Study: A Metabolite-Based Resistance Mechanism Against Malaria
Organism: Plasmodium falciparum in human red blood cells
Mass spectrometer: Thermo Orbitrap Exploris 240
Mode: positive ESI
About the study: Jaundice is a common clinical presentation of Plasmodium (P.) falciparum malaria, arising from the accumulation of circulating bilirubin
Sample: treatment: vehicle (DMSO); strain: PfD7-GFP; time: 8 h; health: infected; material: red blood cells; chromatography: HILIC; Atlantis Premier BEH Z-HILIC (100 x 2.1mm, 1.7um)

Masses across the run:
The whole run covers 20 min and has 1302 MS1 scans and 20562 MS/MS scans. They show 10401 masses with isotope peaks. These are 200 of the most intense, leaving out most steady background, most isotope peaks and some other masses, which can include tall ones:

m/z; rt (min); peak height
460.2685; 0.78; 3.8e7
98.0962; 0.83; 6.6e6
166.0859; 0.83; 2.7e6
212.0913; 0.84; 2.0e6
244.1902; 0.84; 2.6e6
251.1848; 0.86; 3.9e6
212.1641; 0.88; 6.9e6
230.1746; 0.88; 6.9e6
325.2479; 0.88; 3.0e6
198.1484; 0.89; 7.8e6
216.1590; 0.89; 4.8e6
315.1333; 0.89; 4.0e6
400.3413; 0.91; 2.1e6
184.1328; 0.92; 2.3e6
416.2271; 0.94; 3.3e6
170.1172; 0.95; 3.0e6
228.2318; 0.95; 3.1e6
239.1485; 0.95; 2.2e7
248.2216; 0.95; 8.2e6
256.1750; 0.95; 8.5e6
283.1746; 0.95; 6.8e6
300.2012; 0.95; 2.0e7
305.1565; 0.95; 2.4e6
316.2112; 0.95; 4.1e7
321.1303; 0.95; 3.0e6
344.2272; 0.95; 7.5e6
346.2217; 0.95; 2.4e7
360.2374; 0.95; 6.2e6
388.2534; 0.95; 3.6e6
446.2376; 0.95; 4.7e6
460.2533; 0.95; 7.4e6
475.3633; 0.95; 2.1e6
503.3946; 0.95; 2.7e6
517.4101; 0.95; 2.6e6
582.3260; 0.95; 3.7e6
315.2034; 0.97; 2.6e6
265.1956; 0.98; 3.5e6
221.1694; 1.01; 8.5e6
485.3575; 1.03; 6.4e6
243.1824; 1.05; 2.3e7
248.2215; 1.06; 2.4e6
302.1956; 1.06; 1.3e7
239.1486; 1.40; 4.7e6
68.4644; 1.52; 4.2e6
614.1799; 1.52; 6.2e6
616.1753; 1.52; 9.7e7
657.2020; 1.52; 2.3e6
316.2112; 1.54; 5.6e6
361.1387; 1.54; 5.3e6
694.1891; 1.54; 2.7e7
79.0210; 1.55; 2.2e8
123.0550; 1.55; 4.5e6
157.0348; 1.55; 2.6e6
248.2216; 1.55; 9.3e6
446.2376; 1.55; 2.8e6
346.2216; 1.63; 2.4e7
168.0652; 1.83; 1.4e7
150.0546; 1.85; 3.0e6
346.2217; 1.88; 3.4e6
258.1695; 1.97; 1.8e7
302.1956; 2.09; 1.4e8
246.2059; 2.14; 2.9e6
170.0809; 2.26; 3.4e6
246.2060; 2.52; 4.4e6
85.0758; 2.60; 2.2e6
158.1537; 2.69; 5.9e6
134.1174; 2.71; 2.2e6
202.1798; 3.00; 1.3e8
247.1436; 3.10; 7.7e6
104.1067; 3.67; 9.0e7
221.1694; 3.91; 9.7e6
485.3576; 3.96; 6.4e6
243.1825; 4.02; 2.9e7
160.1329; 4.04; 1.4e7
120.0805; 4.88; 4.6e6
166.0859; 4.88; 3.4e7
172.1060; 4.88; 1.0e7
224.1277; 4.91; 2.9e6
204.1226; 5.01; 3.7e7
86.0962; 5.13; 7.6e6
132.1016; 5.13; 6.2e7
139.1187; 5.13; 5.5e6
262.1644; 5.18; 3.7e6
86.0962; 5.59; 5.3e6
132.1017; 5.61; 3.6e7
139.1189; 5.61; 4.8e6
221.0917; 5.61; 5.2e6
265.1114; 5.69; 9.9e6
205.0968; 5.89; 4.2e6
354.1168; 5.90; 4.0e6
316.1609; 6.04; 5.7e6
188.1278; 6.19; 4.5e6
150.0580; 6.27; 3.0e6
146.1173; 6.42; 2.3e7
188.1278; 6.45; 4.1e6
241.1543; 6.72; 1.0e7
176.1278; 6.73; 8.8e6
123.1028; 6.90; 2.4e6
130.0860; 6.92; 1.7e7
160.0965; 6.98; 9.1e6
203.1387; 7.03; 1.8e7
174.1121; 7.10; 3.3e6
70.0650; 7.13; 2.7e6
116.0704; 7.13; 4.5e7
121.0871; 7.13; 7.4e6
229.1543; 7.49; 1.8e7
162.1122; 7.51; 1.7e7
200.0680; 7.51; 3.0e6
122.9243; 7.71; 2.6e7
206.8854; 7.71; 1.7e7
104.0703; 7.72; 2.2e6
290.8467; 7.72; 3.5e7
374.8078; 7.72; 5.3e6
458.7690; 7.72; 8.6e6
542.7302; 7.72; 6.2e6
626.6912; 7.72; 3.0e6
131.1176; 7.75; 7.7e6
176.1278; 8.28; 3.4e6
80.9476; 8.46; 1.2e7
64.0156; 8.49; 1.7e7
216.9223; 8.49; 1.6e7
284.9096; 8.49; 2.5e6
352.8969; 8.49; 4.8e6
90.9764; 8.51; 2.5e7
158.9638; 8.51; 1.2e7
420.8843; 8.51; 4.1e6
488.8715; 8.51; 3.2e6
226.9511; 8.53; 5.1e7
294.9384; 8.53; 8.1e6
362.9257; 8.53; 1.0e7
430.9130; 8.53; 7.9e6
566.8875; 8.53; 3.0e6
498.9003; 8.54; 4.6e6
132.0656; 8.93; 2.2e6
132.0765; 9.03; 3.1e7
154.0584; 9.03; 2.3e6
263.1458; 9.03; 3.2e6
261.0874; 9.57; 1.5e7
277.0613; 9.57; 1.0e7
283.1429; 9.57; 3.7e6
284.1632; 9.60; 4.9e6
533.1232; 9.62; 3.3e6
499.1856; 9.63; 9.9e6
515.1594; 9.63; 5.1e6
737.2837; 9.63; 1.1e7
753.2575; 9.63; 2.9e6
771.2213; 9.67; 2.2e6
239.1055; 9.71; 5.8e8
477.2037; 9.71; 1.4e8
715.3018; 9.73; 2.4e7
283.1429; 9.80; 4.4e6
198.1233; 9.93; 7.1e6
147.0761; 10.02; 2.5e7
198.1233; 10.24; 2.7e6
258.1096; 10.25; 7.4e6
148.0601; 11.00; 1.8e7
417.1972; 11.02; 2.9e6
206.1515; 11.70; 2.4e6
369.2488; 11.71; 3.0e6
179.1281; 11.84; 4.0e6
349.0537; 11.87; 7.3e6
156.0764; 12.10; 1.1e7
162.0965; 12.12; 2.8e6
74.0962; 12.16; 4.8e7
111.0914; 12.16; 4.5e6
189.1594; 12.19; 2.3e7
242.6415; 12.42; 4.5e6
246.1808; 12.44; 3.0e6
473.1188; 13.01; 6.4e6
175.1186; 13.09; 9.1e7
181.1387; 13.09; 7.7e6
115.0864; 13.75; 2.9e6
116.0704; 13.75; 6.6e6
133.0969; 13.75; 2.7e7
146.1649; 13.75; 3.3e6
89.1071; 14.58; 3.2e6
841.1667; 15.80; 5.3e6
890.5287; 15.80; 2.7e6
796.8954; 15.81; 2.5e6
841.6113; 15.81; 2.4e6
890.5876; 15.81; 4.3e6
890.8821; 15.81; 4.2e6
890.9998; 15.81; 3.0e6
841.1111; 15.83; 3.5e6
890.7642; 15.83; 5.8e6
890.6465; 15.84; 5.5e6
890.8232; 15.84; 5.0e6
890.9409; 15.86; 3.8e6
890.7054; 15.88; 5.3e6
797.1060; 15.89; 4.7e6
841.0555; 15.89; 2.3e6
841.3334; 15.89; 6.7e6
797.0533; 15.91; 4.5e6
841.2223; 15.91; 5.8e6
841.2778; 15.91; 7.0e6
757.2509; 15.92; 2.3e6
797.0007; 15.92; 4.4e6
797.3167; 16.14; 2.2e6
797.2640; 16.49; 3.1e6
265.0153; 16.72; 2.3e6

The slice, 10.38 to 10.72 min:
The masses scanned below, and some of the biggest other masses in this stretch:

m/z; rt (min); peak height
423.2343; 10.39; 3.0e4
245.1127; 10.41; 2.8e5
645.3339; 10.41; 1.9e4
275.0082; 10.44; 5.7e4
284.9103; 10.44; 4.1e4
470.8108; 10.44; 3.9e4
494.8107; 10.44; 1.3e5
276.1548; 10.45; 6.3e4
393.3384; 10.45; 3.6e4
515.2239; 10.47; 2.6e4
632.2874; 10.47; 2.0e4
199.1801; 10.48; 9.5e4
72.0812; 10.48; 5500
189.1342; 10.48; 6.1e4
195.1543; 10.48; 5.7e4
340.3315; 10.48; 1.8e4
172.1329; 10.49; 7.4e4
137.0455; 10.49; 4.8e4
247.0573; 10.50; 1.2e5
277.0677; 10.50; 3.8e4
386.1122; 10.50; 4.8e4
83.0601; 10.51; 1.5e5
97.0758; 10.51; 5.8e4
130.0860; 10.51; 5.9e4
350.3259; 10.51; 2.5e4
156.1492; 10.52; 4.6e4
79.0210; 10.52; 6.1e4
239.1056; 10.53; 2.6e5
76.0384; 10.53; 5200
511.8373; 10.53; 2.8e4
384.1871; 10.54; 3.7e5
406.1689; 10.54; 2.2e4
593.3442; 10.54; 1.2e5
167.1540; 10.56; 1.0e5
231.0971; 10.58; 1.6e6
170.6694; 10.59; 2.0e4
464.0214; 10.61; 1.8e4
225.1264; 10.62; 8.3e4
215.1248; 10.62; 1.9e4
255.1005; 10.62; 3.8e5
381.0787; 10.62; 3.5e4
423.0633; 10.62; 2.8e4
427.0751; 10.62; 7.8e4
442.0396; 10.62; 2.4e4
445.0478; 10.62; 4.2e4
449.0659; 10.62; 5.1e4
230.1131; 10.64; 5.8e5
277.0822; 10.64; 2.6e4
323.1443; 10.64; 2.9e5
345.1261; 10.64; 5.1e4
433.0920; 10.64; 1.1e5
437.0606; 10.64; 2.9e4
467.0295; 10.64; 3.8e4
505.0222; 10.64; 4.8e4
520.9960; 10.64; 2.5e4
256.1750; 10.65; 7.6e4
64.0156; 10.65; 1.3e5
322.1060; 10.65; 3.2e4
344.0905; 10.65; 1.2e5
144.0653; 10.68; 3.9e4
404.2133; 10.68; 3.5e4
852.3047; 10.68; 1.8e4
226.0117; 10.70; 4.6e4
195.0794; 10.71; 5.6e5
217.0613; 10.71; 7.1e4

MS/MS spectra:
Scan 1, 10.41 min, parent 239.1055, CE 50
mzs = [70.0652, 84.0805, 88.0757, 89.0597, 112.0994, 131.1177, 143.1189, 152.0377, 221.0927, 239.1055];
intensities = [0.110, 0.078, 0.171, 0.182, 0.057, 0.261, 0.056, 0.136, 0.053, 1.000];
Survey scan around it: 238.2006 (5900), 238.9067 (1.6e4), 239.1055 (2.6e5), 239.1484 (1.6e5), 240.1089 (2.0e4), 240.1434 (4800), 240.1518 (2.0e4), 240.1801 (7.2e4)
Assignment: Level 3: C8H18N2O4S | [M+H]+ | 4-(2-Hydroxyethyl)-1-piperazineethanesulfonic acid or isomer | O=S(=O)([O-])CCN1CC[NH+](CCO)CC1. Class: Diazinanes.
Annotated peaks:
  70.0652: C4H8N+
  84.0805: C5H10N+
  88.0757: C4H10NO+
  131.1177: C6H15N2O+
  152.0377: C4H10NO3S+ (loss of C4H9NO)
  239.1055: C8H19N2O4S+ precursor

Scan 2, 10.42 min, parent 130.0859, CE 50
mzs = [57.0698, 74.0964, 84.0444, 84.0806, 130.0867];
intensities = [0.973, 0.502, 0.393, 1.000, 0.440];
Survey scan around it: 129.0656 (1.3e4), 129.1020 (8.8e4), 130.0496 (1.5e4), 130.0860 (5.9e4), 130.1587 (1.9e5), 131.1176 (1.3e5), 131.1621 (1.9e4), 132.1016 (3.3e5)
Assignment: Ion C6H12NO2+, likely [M+H]+ of C6H11NO2; structure open. Estimated probability 0.93.
Annotated peaks:
  57.0698: C4H9+ (loss of C2H3NO2)
  74.0964: C4H12N+ (loss of C2O2)
  84.0444: C4H6NO+ (loss of C2H6O)
  84.0806: C5H10N+ (loss of CH2O2)
  130.0867: C6H12NO2+ precursor
Possible structures for C6H11NO2 [M+H]+ (probability):
  Pipecolic acid, O=C(O)C1CCCCN1 (20%)
  cycloleucine, NC1(C(=O)O)CCCC1 (4%)
  2-imino-3-methylpentanoic acid, CCC(C)C(=N)C(=O)O (4%)
  N-(2-methylpropyl)-2-oxoacetamide, CC(C)CNC(=O)C=O (3%)
  not listed (69%)

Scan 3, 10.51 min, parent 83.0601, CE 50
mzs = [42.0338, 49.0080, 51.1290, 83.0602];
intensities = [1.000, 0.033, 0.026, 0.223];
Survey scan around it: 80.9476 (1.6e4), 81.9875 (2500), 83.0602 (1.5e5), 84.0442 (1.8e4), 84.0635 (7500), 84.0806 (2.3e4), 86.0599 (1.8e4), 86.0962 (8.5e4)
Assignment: Ion formula C4H7N2+; adduct and structure open. This scan alone may not settle the call. Estimated probability 0.97.
Annotated peaks:
  42.0338: C2H4N+ (loss of C2H3N)
  83.0602: C4H7N2+ precursor

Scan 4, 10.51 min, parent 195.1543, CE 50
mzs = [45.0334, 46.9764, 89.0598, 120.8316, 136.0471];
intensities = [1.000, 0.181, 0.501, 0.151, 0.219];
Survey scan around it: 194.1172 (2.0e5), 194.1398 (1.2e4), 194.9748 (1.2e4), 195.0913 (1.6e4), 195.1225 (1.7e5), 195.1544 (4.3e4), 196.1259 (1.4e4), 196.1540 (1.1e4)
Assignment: Not annotated. The spectrum may be mixed.

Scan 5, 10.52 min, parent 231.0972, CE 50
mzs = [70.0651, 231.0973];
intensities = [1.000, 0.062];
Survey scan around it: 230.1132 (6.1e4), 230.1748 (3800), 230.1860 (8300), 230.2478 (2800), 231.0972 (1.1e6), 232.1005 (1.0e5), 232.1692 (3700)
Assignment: Ion C9H15N2O5+, likely [M+H]+ of C9H14N2O5; structure open. This scan alone may not settle the call. Estimated probability 0.73.
Annotated peaks:
  70.0651: C4H8N+
  231.0973: C9H15N2O5+ precursor

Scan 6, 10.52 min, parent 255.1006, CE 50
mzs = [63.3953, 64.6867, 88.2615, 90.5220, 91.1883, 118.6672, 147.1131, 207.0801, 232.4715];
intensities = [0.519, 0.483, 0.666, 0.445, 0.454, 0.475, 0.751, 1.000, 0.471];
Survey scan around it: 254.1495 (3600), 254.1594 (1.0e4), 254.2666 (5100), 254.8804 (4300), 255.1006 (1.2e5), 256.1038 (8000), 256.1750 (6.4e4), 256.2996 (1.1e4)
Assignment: Best ion formula, uncertain: C8H19N2O5S+. This scan alone may not settle the call. Much of the strong signal is not assigned to this ion.

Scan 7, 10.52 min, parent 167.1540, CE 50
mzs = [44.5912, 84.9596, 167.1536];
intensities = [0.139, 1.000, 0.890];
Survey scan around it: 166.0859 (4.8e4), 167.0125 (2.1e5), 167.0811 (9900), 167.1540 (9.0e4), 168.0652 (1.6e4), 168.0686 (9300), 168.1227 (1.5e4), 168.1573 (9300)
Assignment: Likely inorganic or metal-containing ion. This scan alone may not settle the call. Estimated probability 0.78. The spectrum may be mixed.

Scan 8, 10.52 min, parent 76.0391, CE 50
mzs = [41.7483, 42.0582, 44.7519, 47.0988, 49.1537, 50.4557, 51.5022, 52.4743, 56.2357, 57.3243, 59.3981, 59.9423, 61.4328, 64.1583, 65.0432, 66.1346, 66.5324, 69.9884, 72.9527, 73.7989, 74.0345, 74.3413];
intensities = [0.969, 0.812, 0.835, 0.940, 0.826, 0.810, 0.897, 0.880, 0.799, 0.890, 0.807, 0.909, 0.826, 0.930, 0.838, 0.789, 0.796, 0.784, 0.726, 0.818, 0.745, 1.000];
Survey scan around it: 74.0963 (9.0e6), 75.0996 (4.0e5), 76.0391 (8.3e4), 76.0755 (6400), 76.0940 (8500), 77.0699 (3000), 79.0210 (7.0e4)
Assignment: Best ion formula, uncertain: C2H6NO2+. Much of the strong signal is not assigned to this ion.

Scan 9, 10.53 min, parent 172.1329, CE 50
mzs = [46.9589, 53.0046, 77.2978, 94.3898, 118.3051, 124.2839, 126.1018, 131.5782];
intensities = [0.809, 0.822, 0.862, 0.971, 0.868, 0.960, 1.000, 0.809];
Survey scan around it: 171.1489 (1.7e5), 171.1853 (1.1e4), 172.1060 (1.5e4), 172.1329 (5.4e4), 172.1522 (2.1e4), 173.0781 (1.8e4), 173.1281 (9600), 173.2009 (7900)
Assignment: Best ion formula, uncertain: C9H18NO2+. Much of the strong signal is not assigned to this ion.

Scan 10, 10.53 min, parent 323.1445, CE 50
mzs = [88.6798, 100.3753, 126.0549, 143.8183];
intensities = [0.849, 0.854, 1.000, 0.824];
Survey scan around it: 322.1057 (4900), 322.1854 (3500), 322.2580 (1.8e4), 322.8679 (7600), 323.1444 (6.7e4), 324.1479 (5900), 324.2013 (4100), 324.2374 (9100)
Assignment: Ion formula C12H23N2O8+; adduct and structure open. This scan alone may not settle the call. Much of the strong signal is not assigned to this ion.

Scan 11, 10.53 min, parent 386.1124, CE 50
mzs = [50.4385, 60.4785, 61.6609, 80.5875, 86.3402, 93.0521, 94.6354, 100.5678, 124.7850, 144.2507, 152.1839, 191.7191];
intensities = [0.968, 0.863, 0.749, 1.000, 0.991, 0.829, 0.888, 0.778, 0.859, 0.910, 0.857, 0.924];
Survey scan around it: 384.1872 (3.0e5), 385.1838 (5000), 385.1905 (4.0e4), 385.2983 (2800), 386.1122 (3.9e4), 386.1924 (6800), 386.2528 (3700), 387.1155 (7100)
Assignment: Best ion formula, uncertain: C14H20N5O6S+. This scan alone may not settle the call. Much of the strong signal is not assigned to this ion.

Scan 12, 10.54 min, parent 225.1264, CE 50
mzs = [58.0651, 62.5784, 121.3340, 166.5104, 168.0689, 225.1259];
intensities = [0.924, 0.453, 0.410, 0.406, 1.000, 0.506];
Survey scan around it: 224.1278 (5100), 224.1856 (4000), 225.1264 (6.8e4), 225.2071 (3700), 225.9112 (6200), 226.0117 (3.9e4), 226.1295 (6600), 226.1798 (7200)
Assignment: Ion formula C8H21N2O3S+; adduct and structure open. Estimated probability 0.99.
Annotated peaks:
  58.0651: C3H8N+
  168.0689: C5H14NO3S+ (loss of C3H7N)
  225.1259: C8H21N2O3S+ precursor

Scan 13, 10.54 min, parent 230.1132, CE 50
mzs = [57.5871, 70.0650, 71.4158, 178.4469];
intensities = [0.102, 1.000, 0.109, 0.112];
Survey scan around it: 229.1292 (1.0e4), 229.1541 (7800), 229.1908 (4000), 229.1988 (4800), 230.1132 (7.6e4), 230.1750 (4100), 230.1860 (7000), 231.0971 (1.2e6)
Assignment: Ion formula C9H16N3O4+; adduct and structure open. This scan alone may not settle the call. Estimated probability 0.95.
Annotated peaks:
  70.0650: C4H8N+
Possible structures for C9H15N3O4 [M+H]+ (probability):
  Pro-Gly-Gly, O=C(O)CNC(=O)CNC(=O)C1CCCN1 (22%)
  not listed (78%)

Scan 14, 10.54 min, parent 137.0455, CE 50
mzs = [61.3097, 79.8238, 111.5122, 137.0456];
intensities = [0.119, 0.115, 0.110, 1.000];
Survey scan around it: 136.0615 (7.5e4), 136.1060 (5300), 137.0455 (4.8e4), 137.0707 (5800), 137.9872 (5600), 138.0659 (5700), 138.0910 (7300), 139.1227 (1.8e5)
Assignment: Ion formula C5H5N4O+; adduct and structure open. This scan alone may not settle the call.

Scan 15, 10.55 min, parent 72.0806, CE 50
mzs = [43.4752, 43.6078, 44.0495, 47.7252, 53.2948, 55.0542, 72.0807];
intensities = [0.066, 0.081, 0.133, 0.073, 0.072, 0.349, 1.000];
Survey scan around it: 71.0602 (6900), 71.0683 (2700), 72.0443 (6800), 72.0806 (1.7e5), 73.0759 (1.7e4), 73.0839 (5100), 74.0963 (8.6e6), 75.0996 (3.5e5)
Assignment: Ion C4H10N+, likely [M+H]+ of C4H9N; structure open. Estimated probability 0.88.
Annotated peaks:
  44.0495: C2H6N+ (loss of C2H4)
  55.0542: C4H7+ (loss of NH3)
  72.0807: C4H10N+ precursor
Possible structures (probability):
  Pyrrolidine, C1CCNC1 as [M+H]+ (22%)
  1-aminobutan-2-ol, CCC(O)CN as [M+H-H2O]+ (3%)
  not listed (75%)

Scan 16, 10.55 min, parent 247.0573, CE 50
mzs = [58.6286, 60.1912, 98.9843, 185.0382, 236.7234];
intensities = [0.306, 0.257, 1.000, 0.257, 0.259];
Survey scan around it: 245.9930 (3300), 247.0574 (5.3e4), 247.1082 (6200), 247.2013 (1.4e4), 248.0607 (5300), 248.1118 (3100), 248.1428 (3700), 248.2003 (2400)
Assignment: Ion formula C6H16O8P+; adduct and structure open. This scan alone may not settle the call. Much of the strong signal is not assigned to this ion.

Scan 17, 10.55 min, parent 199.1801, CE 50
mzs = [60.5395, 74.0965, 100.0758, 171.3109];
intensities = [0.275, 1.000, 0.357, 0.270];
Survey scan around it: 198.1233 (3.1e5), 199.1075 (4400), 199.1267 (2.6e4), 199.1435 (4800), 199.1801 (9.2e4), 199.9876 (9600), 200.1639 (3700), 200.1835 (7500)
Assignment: Ion C11H23N2O+, likely [M+H]+ of C11H22N2O; structure open. Estimated probability 0.89. Class: Organic carbonic acids and derivatives.
Annotated peaks:
  74.0965: C4H12N+
  100.0758: C5H10NO+ (loss of C6H13N)
Possible structures for C11H22N2O [M+H]+ (probability):
  3-cyclohexyl-1,1-diethylurea, CCN(CC)C(=O)NC1CCCCC1 (22%)
  not listed (78%)

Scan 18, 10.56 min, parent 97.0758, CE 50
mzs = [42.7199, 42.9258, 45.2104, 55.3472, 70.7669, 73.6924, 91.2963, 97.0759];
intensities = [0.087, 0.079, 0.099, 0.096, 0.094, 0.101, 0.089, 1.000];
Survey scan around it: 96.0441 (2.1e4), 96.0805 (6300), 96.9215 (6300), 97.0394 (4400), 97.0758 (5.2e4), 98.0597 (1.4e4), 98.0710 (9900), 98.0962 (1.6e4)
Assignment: Ion formula C5H9N2+; adduct and structure open. This scan alone may not settle the call.

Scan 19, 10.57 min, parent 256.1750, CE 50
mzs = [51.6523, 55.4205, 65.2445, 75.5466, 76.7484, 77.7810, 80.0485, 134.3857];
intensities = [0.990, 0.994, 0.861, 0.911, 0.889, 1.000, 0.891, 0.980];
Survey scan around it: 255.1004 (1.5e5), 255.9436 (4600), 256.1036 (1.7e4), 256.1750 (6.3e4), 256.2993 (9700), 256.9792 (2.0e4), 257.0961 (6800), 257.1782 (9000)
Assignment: Best ion formula, uncertain: C10H26NO6+. This ion alone may not settle the call. Much of the strong signal is not assigned to this ion.

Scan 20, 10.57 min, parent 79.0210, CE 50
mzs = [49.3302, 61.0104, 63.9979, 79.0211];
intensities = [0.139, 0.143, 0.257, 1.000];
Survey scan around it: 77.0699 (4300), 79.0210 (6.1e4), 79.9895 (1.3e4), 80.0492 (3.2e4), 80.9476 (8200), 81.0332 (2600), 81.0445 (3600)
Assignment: Best structure, with high confidence: Dimethyl sulfoxide, C[S+](C)[O-] (C2H6OS, [M+H]+). Estimated probability 0.90.
Annotated peaks:
  61.0104: C2H5S+ (loss of H2O)
  79.0211: C2H7OS+ precursor
Possible structures for C2H6OS [M+H]+ (probability):
  Dimethyl sulfoxide, C[S+](C)[O-] (90%)
  not listed (10%)

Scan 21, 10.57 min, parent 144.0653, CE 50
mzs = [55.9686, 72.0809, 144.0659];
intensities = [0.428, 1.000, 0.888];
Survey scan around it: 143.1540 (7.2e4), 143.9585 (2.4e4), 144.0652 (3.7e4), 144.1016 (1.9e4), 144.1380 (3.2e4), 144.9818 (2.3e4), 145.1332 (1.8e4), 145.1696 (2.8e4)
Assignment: Ion C6H10NO3+, likely [M+H]+ of C6H9NO3; structure open. This scan alone may not settle the call. Estimated probability 0.78. The spectrum may be mixed.
Annotated peaks:
  72.0809: C4H10N+ (loss of C2O3)
  144.0659: C6H10NO3+ precursor
Possible structures for C6H9NO3 [M+H]+ (probability):
  Trimethadione, CN1C(=O)OC(C)(C)C1=O (35%)
  not listed (65%)

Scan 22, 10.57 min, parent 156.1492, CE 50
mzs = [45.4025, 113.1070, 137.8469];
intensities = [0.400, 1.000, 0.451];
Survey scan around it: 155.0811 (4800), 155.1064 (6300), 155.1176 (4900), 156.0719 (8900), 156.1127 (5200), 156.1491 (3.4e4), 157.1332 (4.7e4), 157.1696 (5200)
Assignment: Ion C8H18N3+, likely [M+H]+ of C8H17N3; structure open. Estimated probability 0.81.
Annotated peaks:
  113.1070: C6H13N2+ (loss of C2H5N)

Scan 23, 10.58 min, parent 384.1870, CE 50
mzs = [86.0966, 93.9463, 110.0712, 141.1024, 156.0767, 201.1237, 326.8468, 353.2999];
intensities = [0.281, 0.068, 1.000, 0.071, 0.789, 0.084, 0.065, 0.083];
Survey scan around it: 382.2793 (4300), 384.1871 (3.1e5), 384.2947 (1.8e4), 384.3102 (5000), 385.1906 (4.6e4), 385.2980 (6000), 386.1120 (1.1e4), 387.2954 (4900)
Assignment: Tentatively CC(C)CC(NC(=O)C(N)CC(=O)O)C(=O)NC(Cc1cnc[nH]1)C(=O)O or a related isomer (C16H25N5O6, [M+H]+). Estimated probability 0.51. Class: Polypeptides.
Annotated peaks:
  86.0966: C5H12N+
  110.0712: C5H8N3+
  141.1024: C7H13N2O+
  156.0767: C6H10N3O2+
  201.1237: C9H17N2O3+

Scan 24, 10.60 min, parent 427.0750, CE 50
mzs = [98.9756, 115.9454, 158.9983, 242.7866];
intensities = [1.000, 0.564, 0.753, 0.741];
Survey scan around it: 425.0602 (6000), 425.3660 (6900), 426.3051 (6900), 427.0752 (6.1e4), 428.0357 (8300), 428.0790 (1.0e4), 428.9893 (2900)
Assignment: Likely inorganic or metal-containing ion. Estimated probability 0.65.

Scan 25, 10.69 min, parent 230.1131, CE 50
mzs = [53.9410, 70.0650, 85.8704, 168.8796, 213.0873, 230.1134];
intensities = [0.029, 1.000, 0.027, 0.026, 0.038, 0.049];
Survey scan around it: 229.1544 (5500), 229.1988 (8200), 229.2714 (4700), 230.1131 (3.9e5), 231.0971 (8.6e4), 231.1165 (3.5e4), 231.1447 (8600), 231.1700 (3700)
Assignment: Ion formula C9H16N3O4+; adduct and structure open. Estimated probability 0.98. Class: Carboxylic acids and derivatives.
Annotated peaks:
  70.0650: C4H8N+
  230.1134: C9H16N3O4+ precursor
Possible structures for C9H15N3O4 [M+H]+ (probability):
  Pro-Gly-Gly, O=C(O)CNC(=O)CNC(=O)C1CCCN1 (28%)
  not listed (72%)

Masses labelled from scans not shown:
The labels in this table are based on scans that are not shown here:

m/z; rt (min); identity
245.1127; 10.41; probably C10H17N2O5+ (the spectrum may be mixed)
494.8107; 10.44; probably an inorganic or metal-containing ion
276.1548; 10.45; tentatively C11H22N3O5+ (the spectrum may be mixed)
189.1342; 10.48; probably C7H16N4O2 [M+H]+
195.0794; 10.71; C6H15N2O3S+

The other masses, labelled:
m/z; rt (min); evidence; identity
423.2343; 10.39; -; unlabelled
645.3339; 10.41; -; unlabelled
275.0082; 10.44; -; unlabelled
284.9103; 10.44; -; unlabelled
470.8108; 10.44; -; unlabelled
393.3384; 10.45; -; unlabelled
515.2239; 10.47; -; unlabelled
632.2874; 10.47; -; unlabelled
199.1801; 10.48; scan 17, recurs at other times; probably C11H22N2O [M+H]+ (perhaps background, or a peak's tail)
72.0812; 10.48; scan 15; probably C4H9N [M+H]+
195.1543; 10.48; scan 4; unlabelled
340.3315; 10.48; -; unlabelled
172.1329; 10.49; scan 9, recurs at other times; tentatively C9H18NO2+ (the spectrum may be mixed) (perhaps background, or a peak's tail)
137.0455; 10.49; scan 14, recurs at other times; probably C5H5N4O+ (perhaps background, or a peak's tail)
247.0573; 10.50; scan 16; probably C6H16O8P+ (the spectrum may be mixed)
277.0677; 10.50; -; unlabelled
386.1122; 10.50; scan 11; tentatively C14H20N5O6S+ (the spectrum may be mixed)
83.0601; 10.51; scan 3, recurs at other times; probably C4H7N2+ (perhaps background, or a peak's tail)
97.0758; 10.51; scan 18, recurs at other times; probably C5H9N2+ (perhaps background, or a peak's tail)
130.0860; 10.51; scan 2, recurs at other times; probably C6H11NO2 [M+H]+ (perhaps background, or a peak's tail)
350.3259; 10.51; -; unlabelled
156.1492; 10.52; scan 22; probably C8H17N3 [M+H]+
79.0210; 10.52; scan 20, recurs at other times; Dimethyl sulfoxide, C2H6OS [M+H]+, usually a lab contaminant (perhaps background, or a peak's tail)
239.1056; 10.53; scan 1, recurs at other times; tentatively 4-(2-Hydroxyethyl)-1-piperazineethanesulfonic acid or an isomer, C8H18N2O4S [M+H]+, usually a lab contaminant (perhaps background, or a peak's tail)
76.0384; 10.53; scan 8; tentatively C2H6NO2+ (the spectrum may be mixed)
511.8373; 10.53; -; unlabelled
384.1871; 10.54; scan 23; tentatively CC(C)CC(NC(=O)C(N)CC(=O)O)C(=O)NC(Cc1cnc[nH]1)C(=O)O or an isomer, C16H25N5O6 [M+H]+
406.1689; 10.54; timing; probably [M+Na]+ of the molecule that gives 384.1871 (C16H25N5O6)
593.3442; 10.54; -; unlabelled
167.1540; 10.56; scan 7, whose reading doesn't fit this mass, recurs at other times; unlabelled (perhaps background, or a peak's tail)
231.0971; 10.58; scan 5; probably C9H14N2O5 [M+H]+
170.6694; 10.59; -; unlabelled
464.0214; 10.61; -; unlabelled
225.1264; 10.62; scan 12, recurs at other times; C8H21N2O3S+ (perhaps background, or a peak's tail)
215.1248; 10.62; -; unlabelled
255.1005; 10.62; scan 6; tentatively C8H19N2O5S+ (the spectrum may be mixed)
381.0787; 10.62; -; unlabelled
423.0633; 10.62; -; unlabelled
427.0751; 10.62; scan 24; probably an inorganic or metal-containing ion
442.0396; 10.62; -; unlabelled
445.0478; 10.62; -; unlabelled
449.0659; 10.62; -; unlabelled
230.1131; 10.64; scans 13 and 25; probably C9H16N3O4+
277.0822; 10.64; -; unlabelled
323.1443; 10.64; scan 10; probably C12H23N2O8+ (the spectrum may be mixed)
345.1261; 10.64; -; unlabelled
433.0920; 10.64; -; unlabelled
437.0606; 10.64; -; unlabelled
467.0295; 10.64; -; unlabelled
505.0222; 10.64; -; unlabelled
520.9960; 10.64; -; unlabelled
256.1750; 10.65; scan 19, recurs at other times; tentatively C10H26NO6+ (the spectrum may be mixed) (perhaps background, or a peak's tail)
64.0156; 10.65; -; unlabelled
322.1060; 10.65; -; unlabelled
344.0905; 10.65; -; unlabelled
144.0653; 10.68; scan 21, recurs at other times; probably C6H9NO3 [M+H]+ (the spectrum may be mixed) (perhaps background, or a peak's tail)
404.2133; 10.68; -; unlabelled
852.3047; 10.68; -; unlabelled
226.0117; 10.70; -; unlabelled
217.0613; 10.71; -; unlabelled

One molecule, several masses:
- At 10.54 min, 2 masses probably come from one molecule, tentatively CC(C)CC(NC(=O)C(N)CC(=O)O)C(=O)NC(Cc1cnc[nH]1)C(=O)O or an isomer (C16H25N5O6): 384.1871 [M+H]+ and 406.1689 [M+Na]+.